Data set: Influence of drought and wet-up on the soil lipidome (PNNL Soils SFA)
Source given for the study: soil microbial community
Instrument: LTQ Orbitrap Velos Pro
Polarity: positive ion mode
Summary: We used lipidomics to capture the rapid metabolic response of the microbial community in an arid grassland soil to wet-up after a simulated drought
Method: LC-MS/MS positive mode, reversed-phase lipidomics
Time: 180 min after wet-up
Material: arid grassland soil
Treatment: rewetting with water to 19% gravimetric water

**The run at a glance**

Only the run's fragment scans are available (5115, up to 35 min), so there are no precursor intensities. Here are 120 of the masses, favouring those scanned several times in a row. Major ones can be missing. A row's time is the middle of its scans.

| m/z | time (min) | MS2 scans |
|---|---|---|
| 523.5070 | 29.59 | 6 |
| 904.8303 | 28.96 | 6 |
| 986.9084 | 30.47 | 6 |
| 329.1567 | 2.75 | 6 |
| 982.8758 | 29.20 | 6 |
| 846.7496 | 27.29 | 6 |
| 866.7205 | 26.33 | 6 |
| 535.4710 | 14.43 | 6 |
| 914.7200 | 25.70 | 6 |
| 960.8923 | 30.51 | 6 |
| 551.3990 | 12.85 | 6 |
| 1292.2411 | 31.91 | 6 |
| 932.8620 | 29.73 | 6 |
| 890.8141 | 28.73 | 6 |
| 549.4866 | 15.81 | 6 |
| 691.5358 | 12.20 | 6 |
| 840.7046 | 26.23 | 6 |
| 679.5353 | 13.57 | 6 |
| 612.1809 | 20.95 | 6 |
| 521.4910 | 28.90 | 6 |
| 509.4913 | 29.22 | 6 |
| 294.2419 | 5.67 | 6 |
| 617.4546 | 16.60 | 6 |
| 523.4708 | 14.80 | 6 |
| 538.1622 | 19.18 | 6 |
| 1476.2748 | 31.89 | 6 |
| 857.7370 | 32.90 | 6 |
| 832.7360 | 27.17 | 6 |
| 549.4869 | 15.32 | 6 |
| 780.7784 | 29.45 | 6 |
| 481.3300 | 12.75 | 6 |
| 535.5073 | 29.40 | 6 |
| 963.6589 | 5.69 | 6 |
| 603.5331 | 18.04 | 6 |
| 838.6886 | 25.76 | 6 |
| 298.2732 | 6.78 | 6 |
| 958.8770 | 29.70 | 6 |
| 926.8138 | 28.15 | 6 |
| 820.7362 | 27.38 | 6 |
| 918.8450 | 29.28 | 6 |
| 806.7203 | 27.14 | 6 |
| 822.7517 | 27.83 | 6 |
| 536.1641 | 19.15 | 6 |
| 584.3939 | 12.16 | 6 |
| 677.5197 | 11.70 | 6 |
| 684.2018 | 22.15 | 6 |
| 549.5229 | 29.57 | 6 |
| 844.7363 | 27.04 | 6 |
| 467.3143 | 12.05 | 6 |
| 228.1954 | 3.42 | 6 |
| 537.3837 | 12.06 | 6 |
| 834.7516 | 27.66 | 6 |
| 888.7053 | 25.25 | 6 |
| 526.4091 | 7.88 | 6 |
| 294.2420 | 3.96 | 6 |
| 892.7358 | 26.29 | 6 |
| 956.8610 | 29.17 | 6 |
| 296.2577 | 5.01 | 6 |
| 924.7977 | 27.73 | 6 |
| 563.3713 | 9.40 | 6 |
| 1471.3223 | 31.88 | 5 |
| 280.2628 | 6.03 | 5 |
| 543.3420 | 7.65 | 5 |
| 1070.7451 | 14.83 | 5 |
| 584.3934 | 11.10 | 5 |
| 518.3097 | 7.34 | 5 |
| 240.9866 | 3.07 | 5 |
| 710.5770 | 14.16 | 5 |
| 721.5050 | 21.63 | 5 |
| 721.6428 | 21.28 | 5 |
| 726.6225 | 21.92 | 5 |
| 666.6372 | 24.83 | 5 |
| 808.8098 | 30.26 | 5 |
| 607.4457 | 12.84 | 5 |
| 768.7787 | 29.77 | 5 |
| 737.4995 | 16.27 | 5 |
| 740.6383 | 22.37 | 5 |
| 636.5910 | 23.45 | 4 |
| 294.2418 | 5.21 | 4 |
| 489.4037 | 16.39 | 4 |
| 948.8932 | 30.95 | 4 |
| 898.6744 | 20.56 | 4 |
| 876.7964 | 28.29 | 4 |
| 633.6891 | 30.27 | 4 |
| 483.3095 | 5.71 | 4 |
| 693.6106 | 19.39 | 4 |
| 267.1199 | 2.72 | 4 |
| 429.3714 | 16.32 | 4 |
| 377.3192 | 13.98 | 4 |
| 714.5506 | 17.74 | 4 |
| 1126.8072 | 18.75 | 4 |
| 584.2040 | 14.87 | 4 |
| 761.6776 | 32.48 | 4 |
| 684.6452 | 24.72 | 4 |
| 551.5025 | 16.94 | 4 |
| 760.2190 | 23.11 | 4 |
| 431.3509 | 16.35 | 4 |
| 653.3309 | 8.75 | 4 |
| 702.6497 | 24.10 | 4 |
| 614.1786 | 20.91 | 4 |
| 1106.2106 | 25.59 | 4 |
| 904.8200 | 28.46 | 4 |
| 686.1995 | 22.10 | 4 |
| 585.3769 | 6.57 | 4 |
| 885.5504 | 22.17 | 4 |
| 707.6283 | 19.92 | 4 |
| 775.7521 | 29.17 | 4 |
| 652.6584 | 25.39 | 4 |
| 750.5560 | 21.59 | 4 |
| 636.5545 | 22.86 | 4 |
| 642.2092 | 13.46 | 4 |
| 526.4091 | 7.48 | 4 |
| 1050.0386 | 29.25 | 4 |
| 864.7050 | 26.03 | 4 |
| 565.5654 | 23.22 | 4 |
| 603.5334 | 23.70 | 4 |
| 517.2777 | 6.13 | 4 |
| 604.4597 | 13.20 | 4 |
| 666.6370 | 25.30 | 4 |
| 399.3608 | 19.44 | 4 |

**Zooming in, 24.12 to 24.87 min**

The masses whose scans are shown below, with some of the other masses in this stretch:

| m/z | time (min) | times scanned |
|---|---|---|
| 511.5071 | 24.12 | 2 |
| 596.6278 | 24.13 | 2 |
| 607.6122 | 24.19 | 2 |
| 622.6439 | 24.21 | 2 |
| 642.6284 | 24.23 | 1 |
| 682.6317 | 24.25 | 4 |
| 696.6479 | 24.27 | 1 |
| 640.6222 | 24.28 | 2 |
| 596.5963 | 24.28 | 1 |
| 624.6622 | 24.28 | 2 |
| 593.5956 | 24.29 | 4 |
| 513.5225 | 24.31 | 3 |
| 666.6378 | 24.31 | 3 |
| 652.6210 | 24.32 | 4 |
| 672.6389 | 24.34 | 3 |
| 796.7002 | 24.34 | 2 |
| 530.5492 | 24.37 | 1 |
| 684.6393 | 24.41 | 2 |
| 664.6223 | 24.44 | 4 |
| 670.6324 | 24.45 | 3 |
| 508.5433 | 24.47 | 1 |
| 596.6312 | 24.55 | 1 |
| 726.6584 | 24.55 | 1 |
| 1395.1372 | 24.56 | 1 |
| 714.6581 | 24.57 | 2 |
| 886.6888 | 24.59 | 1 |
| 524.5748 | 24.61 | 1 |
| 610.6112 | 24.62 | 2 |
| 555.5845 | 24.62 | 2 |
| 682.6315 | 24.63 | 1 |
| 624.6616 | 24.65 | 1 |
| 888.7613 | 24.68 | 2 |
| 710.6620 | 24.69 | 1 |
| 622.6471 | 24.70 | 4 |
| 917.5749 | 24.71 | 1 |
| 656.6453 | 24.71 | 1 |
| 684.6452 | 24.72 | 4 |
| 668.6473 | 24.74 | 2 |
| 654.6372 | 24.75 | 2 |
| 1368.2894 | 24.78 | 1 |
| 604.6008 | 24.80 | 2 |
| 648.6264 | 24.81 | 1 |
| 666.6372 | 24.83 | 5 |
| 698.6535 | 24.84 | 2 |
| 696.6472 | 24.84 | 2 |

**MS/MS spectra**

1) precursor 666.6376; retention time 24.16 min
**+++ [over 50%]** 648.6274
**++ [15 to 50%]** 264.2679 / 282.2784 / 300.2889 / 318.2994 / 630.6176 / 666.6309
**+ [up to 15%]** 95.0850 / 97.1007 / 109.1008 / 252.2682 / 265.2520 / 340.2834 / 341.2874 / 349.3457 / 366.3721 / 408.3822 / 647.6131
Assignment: Composition C42H84NO4+; not identified further. Estimated probability 1.00.
Annotated peaks: 264.2679 C18H34N+ | 265.2520 C18H33O+ | 282.2784 C18H36NO+ | 300.2889 C18H38NO2+ | 318.2994 C18H40NO3+ | 349.3457 C24H45O+ | 630.6176 C42H80NO2+ (2 H2O lost) | 648.6274 C42H82NO3+ (H2O lost) | 666.6309 C42H84NO4+ (precursor)

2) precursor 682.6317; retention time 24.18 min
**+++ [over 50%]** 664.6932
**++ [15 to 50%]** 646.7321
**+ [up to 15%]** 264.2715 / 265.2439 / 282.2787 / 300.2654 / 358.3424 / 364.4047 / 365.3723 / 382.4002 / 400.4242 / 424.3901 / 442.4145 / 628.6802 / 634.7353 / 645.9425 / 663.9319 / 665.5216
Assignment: Composition C42H84NO5+; not identified further. A better scan would help confirm this. Some main peaks are unassigned, so the spectrum may be mixed.

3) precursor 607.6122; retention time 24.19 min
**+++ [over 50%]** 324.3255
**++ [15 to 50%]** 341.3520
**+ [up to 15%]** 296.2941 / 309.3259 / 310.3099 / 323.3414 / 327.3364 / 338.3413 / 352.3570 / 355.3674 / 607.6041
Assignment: Likely formula C39H78N2O2 ([M+H]+, ion C39H79N2O2+). Estimated probability 0.98. Class: Fatty Acyls.
Possible structures for C39H78N2O2 [M+H]+ (probability): N-[3-(octadecanoylamino)propyl]octadecanamide, CCCCCCCCCCCCCCCCCC(=O)NCCCNC(=O)CCCCCCCCCCCCCCCCC, p=13% | none of these, p=87%
Annotated peaks: 310.3099 C20H40NO+ | 323.3414 C21H43N2+ | 324.3255 C21H42NO+ | 338.3413 C22H44NO+ | 341.3520 C21H45N2O+

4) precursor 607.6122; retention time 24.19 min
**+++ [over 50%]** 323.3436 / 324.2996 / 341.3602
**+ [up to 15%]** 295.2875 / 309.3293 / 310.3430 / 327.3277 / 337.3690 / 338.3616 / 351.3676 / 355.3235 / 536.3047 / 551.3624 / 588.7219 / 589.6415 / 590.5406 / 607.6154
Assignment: Composition C39H79N2O2+; not identified further. A better scan would help confirm this.

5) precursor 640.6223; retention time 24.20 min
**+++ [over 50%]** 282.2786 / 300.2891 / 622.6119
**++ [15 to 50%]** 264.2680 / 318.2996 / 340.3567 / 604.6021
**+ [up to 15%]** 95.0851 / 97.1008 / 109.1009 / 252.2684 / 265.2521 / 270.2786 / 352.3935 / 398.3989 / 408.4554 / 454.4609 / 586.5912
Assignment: Likely the lipid Cer 40:0;O3 (C40H81NO4, [M+H]+). Estimated probability 0.80.
Annotated peaks: 252.2684 C17H34N+ | 264.2680 C18H34N+ | 265.2521 C18H33O+ | 282.2786 C18H36NO+ | 300.2891 C18H38NO2+ | 318.2996 C18H40NO3+ | 340.3567 C22H46NO+ | 398.3989 C25H52NO2+ | 454.4609 C29H60NO2+ | 604.6021 C40H78NO2+ (2 H2O lost) | 622.6119 C40H80NO3+ (H2O lost)

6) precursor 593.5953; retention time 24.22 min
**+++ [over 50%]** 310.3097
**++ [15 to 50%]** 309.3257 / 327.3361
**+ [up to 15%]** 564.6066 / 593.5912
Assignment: Likely CCCCCCCCCCCCCCCCCC(=O)NCCNC(=O)CCCCCCCCCCCCCCCCC or a close isomer (C38H76N2O2, [M+H]+). Estimated probability 0.75.
Annotated peaks: 309.3257 C20H41N2+ | 310.3097 C20H40NO+ | 327.3361 C20H43N2O+ | 593.5912 C38H77N2O2+ (precursor)

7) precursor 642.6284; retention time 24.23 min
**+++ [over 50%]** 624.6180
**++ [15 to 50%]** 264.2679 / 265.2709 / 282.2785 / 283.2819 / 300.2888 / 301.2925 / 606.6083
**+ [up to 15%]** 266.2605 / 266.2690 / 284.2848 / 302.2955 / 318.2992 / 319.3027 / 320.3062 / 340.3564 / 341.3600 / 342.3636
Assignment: Ion formula probably C40H82NO4+. The selected precursor is its M+2 isotope peak.

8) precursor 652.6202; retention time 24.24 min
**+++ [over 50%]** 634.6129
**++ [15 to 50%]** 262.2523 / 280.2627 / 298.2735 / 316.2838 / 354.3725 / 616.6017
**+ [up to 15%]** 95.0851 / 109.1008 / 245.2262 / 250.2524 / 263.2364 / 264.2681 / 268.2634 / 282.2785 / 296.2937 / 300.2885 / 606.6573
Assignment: Composition C41H82NO4+; not identified further. Estimated probability 1.00.
Annotated peaks: 95.0851 C7H11+ | 245.2262 C18H29+ | 262.2523 C18H32N+ | 263.2364 C18H31O+ | 280.2627 C18H34NO+ | 282.2785 C18H36NO+ | 298.2735 C18H36NO2+ | 316.2838 C18H38NO3+ | 354.3725 C23H48NO+ | 616.6017 C41H78NO2+ (2 H2O lost) | 634.6129 C41H80NO3+ (H2O lost)

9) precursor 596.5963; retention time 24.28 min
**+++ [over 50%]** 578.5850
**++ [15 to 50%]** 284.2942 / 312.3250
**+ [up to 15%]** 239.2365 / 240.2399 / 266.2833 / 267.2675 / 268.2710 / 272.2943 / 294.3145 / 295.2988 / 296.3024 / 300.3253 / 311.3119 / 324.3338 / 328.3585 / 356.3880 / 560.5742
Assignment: Likely formula C38H77NO3 ([M+H]+, ion C38H78NO3+). Estimated probability 0.93.
Annotated peaks: 239.2365 C16H31O+ | 266.2833 C18H36N+ | 267.2675 C18H35O+ | 272.2943 C17H38NO+ | 284.2942 C18H38NO+ | 294.3145 C20H40N+ | 295.2988 C20H39O+ | 300.3253 C19H42NO+ | 312.3250 C20H42NO+ | 356.3880 C23H50NO+ | 560.5742 C38H74NO+ (2 H2O lost) | 578.5850 C38H76NO2+ (H2O lost)

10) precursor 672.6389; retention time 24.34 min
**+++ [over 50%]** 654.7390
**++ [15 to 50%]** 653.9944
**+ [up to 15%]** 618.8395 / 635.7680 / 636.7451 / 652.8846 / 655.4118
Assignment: Ion formula probably C41H84NO5+. The selected precursor is its M+2 isotope peak.

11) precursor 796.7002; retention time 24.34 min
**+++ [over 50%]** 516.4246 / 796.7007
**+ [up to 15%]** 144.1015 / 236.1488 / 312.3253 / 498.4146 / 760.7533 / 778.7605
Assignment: DGTS or DGTA betaine lipid; DGTS 38:0; C48H93NO7; [M+H]+.
Annotated peaks: 236.1488 C10H22NO5+ | 498.4146 C29H56NO5+ | 516.4246 C29H58NO6+ | 796.7007 C48H94NO7+ (precursor)

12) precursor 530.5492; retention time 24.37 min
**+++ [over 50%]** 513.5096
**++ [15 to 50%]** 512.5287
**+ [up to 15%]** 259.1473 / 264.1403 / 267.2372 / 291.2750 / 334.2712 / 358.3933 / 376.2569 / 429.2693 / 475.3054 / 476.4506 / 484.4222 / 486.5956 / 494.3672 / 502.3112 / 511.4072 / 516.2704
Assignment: Ion formula probably C33H72NO3+. This ion alone may not settle the call.

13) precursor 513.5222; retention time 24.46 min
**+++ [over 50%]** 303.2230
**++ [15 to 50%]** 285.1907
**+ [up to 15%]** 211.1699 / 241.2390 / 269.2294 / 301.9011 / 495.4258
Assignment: Composition C33H69O3+; not identified further. A better scan would help confirm this. Some main peaks are unassigned, so the spectrum may be mixed.

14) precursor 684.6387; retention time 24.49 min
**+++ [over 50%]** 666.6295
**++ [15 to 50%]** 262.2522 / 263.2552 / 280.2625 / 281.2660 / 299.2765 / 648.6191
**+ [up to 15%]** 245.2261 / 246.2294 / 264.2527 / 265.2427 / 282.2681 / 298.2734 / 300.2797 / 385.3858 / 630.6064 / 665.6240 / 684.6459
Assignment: Ion formula probably C42H84NO5+. The selected precursor is its M+2 isotope peak.

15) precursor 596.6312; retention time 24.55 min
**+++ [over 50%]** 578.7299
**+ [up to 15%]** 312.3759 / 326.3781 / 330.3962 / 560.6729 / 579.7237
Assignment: Likely inorganic or metal-containing ion. A better scan would help confirm this. Estimated probability 0.78.

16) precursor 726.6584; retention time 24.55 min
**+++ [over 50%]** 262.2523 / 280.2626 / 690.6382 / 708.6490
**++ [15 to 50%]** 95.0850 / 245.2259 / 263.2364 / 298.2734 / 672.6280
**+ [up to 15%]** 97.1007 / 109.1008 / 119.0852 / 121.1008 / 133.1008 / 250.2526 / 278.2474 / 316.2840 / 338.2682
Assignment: Tentatively the lipid Cer 44:1;O5 (C44H87NO6, [M+H]+). Estimated probability 0.69.
Annotated peaks: 95.0850 C7H11+ | 97.1007 C7H13+ | 109.1008 C8H13+ | 119.0852 C9H11+ | 121.1008 C9H13+ | 133.1008 C10H13+ | 245.2259 C18H29+ | 250.2526 C17H32N+ | 262.2523 C18H32N+ | 263.2364 C18H31O+ | 278.2474 C18H32NO+ | 280.2626 C18H34NO+ | 298.2734 C18H36NO2+ | 316.2840 C18H38NO3+ | 338.2682 C20H36NO3+ | 672.6280 C44H82NO3+ (3 H2O lost) | 690.6382 C44H84NO4+ (2 H2O lost) | 708.6490 C44H86NO5+ (H2O lost)

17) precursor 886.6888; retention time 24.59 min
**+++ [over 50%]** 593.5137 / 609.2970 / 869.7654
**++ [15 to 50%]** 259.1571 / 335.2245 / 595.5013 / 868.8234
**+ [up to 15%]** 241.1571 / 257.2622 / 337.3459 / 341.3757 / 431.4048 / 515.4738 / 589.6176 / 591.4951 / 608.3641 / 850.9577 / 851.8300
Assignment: Ion formula probably C57H92NO6+. Some main peaks are unassigned, so the spectrum may be mixed.

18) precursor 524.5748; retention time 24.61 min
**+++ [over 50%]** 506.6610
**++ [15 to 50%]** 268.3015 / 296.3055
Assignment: Ion formula probably C35H74NO+. A better scan would help confirm this.

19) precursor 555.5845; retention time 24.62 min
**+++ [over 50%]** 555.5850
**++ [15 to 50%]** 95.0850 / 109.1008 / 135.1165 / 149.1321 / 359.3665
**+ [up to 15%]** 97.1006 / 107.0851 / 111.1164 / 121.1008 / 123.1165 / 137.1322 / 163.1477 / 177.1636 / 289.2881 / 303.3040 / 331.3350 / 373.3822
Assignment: Composition C40H75+; not identified further. Estimated probability 0.93.
Annotated peaks: 95.0850 C7H11+ | 97.1006 C7H13+ | 107.0851 C8H11+ | 109.1008 C8H13+ | 111.1164 C8H15+ | 121.1008 C9H13+ | 123.1165 C9H15+ | 135.1165 C10H15+ | 137.1322 C10H17+ | 149.1321 C11H17+ | 163.1477 C12H19+ | 177.1636 C13H21+ | 289.2881 C21H37+ | 303.3040 C22H39+ | 331.3350 C24H43+ | 359.3665 C26H47+ | 373.3822 C27H49+ | 555.5850 C40H75+ (precursor)

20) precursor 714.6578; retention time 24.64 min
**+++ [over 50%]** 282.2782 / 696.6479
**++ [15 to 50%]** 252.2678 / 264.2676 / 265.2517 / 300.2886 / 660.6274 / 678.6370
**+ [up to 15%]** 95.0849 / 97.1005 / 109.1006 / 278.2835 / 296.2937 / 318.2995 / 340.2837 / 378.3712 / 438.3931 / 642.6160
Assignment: Tentatively the lipid Cer 43:0;O5 (C43H87NO6, [M+H]+). Estimated probability 0.59.
Annotated peaks: 95.0849 C7H11+ | 97.1005 C7H13+ | 109.1006 C8H13+ | 252.2678 C17H34N+ | 264.2676 C18H34N+ | 265.2517 C18H33O+ | 278.2835 C19H36N+ | 282.2782 C18H36NO+ | 296.2937 C19H38NO+ | 300.2886 C18H38NO2+ | 318.2995 C18H40NO3+ | 340.2837 C20H38NO3+ | 378.3712 C25H48NO+ | 660.6274 C43H82NO3+ (3 H2O lost) | 678.6370 C43H84NO4+ (2 H2O lost) | 696.6479 C43H86NO5+ (H2O lost)

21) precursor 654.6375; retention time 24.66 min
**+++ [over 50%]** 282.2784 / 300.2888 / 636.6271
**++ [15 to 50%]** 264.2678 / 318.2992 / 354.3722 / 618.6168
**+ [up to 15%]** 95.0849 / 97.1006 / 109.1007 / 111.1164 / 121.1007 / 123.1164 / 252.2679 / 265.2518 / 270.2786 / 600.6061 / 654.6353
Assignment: Likely the lipid Cer 41:0;O3 (C41H83NO4, [M+H]+). Estimated probability 0.78.
Annotated peaks: 252.2679 C17H34N+ | 264.2678 C18H34N+ | 265.2518 C18H33O+ | 282.2784 C18H36NO+ | 300.2888 C18H38NO2+ | 318.2992 C18H40NO3+ | 354.3722 C23H48NO+ | 618.6168 C41H80NO2+ (2 H2O lost) | 636.6271 C41H82NO3+ (H2O lost) | 654.6353 C41H84NO4+ (precursor)

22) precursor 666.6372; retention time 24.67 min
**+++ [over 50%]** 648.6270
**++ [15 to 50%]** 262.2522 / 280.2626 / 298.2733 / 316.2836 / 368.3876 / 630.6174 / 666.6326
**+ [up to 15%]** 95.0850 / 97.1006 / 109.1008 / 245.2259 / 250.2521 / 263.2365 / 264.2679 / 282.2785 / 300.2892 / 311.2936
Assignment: Composition C42H84NO4+; not identified further. Estimated probability 1.00.
Annotated peaks: 95.0850 C7H11+ | 245.2259 C18H29+ | 262.2522 C18H32N+ | 263.2365 C18H31O+ | 280.2626 C18H34NO+ | 282.2785 C18H36NO+ | 298.2733 C18H36NO2+ | 311.2936 C20H39O2+ | 316.2836 C18H38NO3+ | 368.3876 C24H50NO+ | 630.6174 C42H80NO2+ (2 H2O lost) | 648.6270 C42H82NO3+ (H2O lost) | 666.6326 C42H84NO4+ (precursor)

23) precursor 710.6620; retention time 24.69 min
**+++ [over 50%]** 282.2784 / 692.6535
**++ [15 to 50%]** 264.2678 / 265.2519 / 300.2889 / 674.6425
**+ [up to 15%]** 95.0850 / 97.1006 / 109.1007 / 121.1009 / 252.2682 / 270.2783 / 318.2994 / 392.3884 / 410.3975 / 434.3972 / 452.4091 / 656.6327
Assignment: Tentatively the lipid Cer 44:1;O4 (C44H87NO5, [M+H]+). Estimated probability 0.58.
Annotated peaks: 252.2682 C17H34N+ | 264.2678 C18H34N+ | 265.2519 C18H33O+ | 282.2784 C18H36NO+ | 300.2889 C18H38NO2+ | 318.2994 C18H40NO3+ | 452.4091 C28H54NO3+ | 656.6327 C44H82NO2+ (3 H2O lost) | 674.6425 C44H84NO3+ (2 H2O lost) | 692.6535 C44H86NO4+ (H2O lost)

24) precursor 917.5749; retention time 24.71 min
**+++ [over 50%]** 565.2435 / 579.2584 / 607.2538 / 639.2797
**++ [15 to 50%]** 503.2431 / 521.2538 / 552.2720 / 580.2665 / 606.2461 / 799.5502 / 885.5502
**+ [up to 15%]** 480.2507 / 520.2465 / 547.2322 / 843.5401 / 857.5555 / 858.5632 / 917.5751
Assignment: Ion formula probably C56H77N4O7+. Estimated probability 0.54.
Possible structures for C56H76N4O7 [M+H]+ (probability): C=Cc1c(C)c2cc3nc(c4c5nc(cc6[nH]c(cc1[nH]2)c(C)c6CC)C(C)=C5C(=O)OC4(OC)C(=O)OC)C(CCC(=O)OCC=C(C)CCCC(C)CCCC(C)CCCC(C)C)C3C, p=27% | C=Cc1c2[nH]c(c1C)C=C1N=C(C(=C(O)C(=O)OC)C3=NC(=CC4=NC(=C2)C(C)=C4CC)C(C)=C3C(=O)OC)C(CCC(=O)OCC=C(C)CCCC(C)CCCC(C)CCCC(C)C)C1C, p=4% | none of these, p=69%
Annotated peaks: 480.2507 C32H34NO3+ | 520.2465 C34H34NO4+ | 547.2322 C33H31N4O4+ | 552.2720 C35H38NO5+ | 565.2435 C33H33N4O5+ | 579.2584 C34H35N4O5+ | 580.2665 C36H38NO6+ | 606.2461 C37H36NO7+ | 607.2538 C35H35N4O6+ | 639.2797 C36H39N4O7+ | 843.5401 C53H71N4O5+ (C3H6O2 lost) | 885.5502 C55H73N4O6+ (CH4O lost) | 917.5751 C56H77N4O7+ (precursor)

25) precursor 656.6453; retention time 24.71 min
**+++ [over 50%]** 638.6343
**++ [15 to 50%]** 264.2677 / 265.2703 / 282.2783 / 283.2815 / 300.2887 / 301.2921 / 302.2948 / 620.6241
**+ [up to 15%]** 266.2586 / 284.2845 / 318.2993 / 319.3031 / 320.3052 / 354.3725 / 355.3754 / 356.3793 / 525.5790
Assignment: Mass differences fit H2O to 638.6343, 2 H2O to 620.6241.

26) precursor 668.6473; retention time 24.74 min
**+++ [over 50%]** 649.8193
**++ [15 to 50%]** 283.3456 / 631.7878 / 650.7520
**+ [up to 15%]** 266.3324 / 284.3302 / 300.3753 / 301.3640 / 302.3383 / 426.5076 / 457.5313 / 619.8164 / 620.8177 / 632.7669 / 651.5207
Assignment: Likely inorganic or metal-containing ion. Estimated probability 0.65.

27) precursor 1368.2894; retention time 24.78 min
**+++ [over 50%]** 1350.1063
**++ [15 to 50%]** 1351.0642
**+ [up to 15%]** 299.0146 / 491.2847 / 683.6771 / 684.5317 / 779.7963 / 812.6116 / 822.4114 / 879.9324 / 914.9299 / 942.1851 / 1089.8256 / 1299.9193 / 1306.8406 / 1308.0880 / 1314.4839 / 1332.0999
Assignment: Composition C84H171N2O10+; not identified further. This ion alone may not settle the call. Some main peaks are unassigned, so the spectrum may be mixed.

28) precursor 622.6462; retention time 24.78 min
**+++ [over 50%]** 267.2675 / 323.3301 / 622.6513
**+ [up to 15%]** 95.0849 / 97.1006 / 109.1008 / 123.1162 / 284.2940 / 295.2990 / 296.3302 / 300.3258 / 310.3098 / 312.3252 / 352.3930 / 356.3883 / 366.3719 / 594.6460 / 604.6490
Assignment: Ion formula probably C41H84NO2+. Estimated probability 0.86.
Annotated peaks: 267.2675 C18H35O+ | 295.2990 C20H39O+ | 312.3252 C20H42NO+ | 323.3301 C22H43O+ | 622.6513 C41H84NO2+ (precursor)

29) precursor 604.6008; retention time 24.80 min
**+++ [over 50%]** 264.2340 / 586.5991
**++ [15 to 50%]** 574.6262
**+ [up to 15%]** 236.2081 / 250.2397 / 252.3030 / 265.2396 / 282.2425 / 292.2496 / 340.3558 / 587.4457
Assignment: Composition C40H78NO2+; not identified further. A better scan would help confirm this.

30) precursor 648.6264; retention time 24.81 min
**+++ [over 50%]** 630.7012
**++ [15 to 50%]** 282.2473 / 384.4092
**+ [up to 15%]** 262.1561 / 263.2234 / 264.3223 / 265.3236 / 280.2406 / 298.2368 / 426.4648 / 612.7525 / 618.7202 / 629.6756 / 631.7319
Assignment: Ion formula probably C42H82NO3+. A better scan would help confirm this.

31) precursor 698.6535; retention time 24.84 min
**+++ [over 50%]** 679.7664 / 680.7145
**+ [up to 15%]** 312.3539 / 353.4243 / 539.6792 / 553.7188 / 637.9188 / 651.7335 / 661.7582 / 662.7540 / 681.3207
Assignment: Ion formula probably C43H86NO5+. The selected precursor is its M+2 isotope peak.

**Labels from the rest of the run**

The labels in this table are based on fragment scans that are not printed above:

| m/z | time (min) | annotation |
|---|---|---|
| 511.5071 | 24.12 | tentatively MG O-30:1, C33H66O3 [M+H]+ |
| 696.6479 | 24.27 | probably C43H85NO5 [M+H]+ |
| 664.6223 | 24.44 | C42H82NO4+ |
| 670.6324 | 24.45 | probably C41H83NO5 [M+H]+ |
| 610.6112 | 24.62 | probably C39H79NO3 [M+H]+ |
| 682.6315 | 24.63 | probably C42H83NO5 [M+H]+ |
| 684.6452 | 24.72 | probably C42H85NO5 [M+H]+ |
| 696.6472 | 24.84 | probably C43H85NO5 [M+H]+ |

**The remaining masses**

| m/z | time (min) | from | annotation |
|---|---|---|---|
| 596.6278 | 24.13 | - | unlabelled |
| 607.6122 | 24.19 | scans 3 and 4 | probably C39H78N2O2 [M+H]+ |
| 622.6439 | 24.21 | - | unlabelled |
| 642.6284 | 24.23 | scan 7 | perhaps an isotope peak of C40H82NO4+ |
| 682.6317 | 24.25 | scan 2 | probably C42H84NO5+ (the spectrum may be mixed) |
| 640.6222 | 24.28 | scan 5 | likely Cer 40:0;O3, C40H81NO4 [M+H]+ |
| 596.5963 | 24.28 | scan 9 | probably C38H77NO3 [M+H]+ |
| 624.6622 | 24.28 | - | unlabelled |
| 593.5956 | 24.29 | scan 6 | likely CCCCCCCCCCCCCCCCCC(=O)NCCNC(=O)CCCCCCCCCCCCCCCCC or an isomer, C38H76N2O2 [M+H]+, usually a lab contaminant |
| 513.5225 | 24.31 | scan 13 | probably C33H69O3+ (the spectrum may be mixed) |
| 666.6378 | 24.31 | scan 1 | C42H84NO4+ |
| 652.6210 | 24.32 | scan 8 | C41H82NO4+ |
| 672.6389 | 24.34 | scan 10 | perhaps an isotope peak of C41H84NO5+ |
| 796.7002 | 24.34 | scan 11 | DGTS 38:0, C48H93NO7 [M+H]+ |
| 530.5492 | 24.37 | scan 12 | tentatively C33H72NO3+ |
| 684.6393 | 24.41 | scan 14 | perhaps an isotope peak of C42H84NO5+ |
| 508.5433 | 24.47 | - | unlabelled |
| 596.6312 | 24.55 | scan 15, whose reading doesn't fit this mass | unlabelled |
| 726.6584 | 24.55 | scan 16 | tentatively Cer 44:1;O5, C44H87NO6 [M+H]+ |
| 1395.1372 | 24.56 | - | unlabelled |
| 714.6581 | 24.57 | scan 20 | tentatively Cer 43:0;O5, C43H87NO6 [M+H]+ |
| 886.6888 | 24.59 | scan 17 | tentatively C57H92NO6+ (the spectrum may be mixed) |
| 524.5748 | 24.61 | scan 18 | tentatively C35H74NO+ |
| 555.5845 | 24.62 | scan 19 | C40H75+ |
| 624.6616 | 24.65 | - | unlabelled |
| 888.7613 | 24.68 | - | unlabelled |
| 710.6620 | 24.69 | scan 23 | tentatively Cer 44:1;O4, C44H87NO5 [M+H]+ |
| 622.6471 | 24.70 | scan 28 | tentatively C41H84NO2+ |
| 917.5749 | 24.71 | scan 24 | tentatively C56H77N4O7+ |
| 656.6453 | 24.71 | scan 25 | unlabelled |
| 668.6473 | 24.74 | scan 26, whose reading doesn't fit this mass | unlabelled |
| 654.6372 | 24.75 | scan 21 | likely Cer 41:0;O3, C41H83NO4 [M+H]+ |
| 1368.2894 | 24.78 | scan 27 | probably C84H171N2O10+ (the spectrum may be mixed) |
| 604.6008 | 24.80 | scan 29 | probably C40H78NO2+ |
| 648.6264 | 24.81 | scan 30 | tentatively C42H82NO3+ |
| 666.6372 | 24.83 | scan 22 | C42H84NO4+ |
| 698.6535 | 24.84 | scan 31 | perhaps an isotope peak of C43H86NO5+ |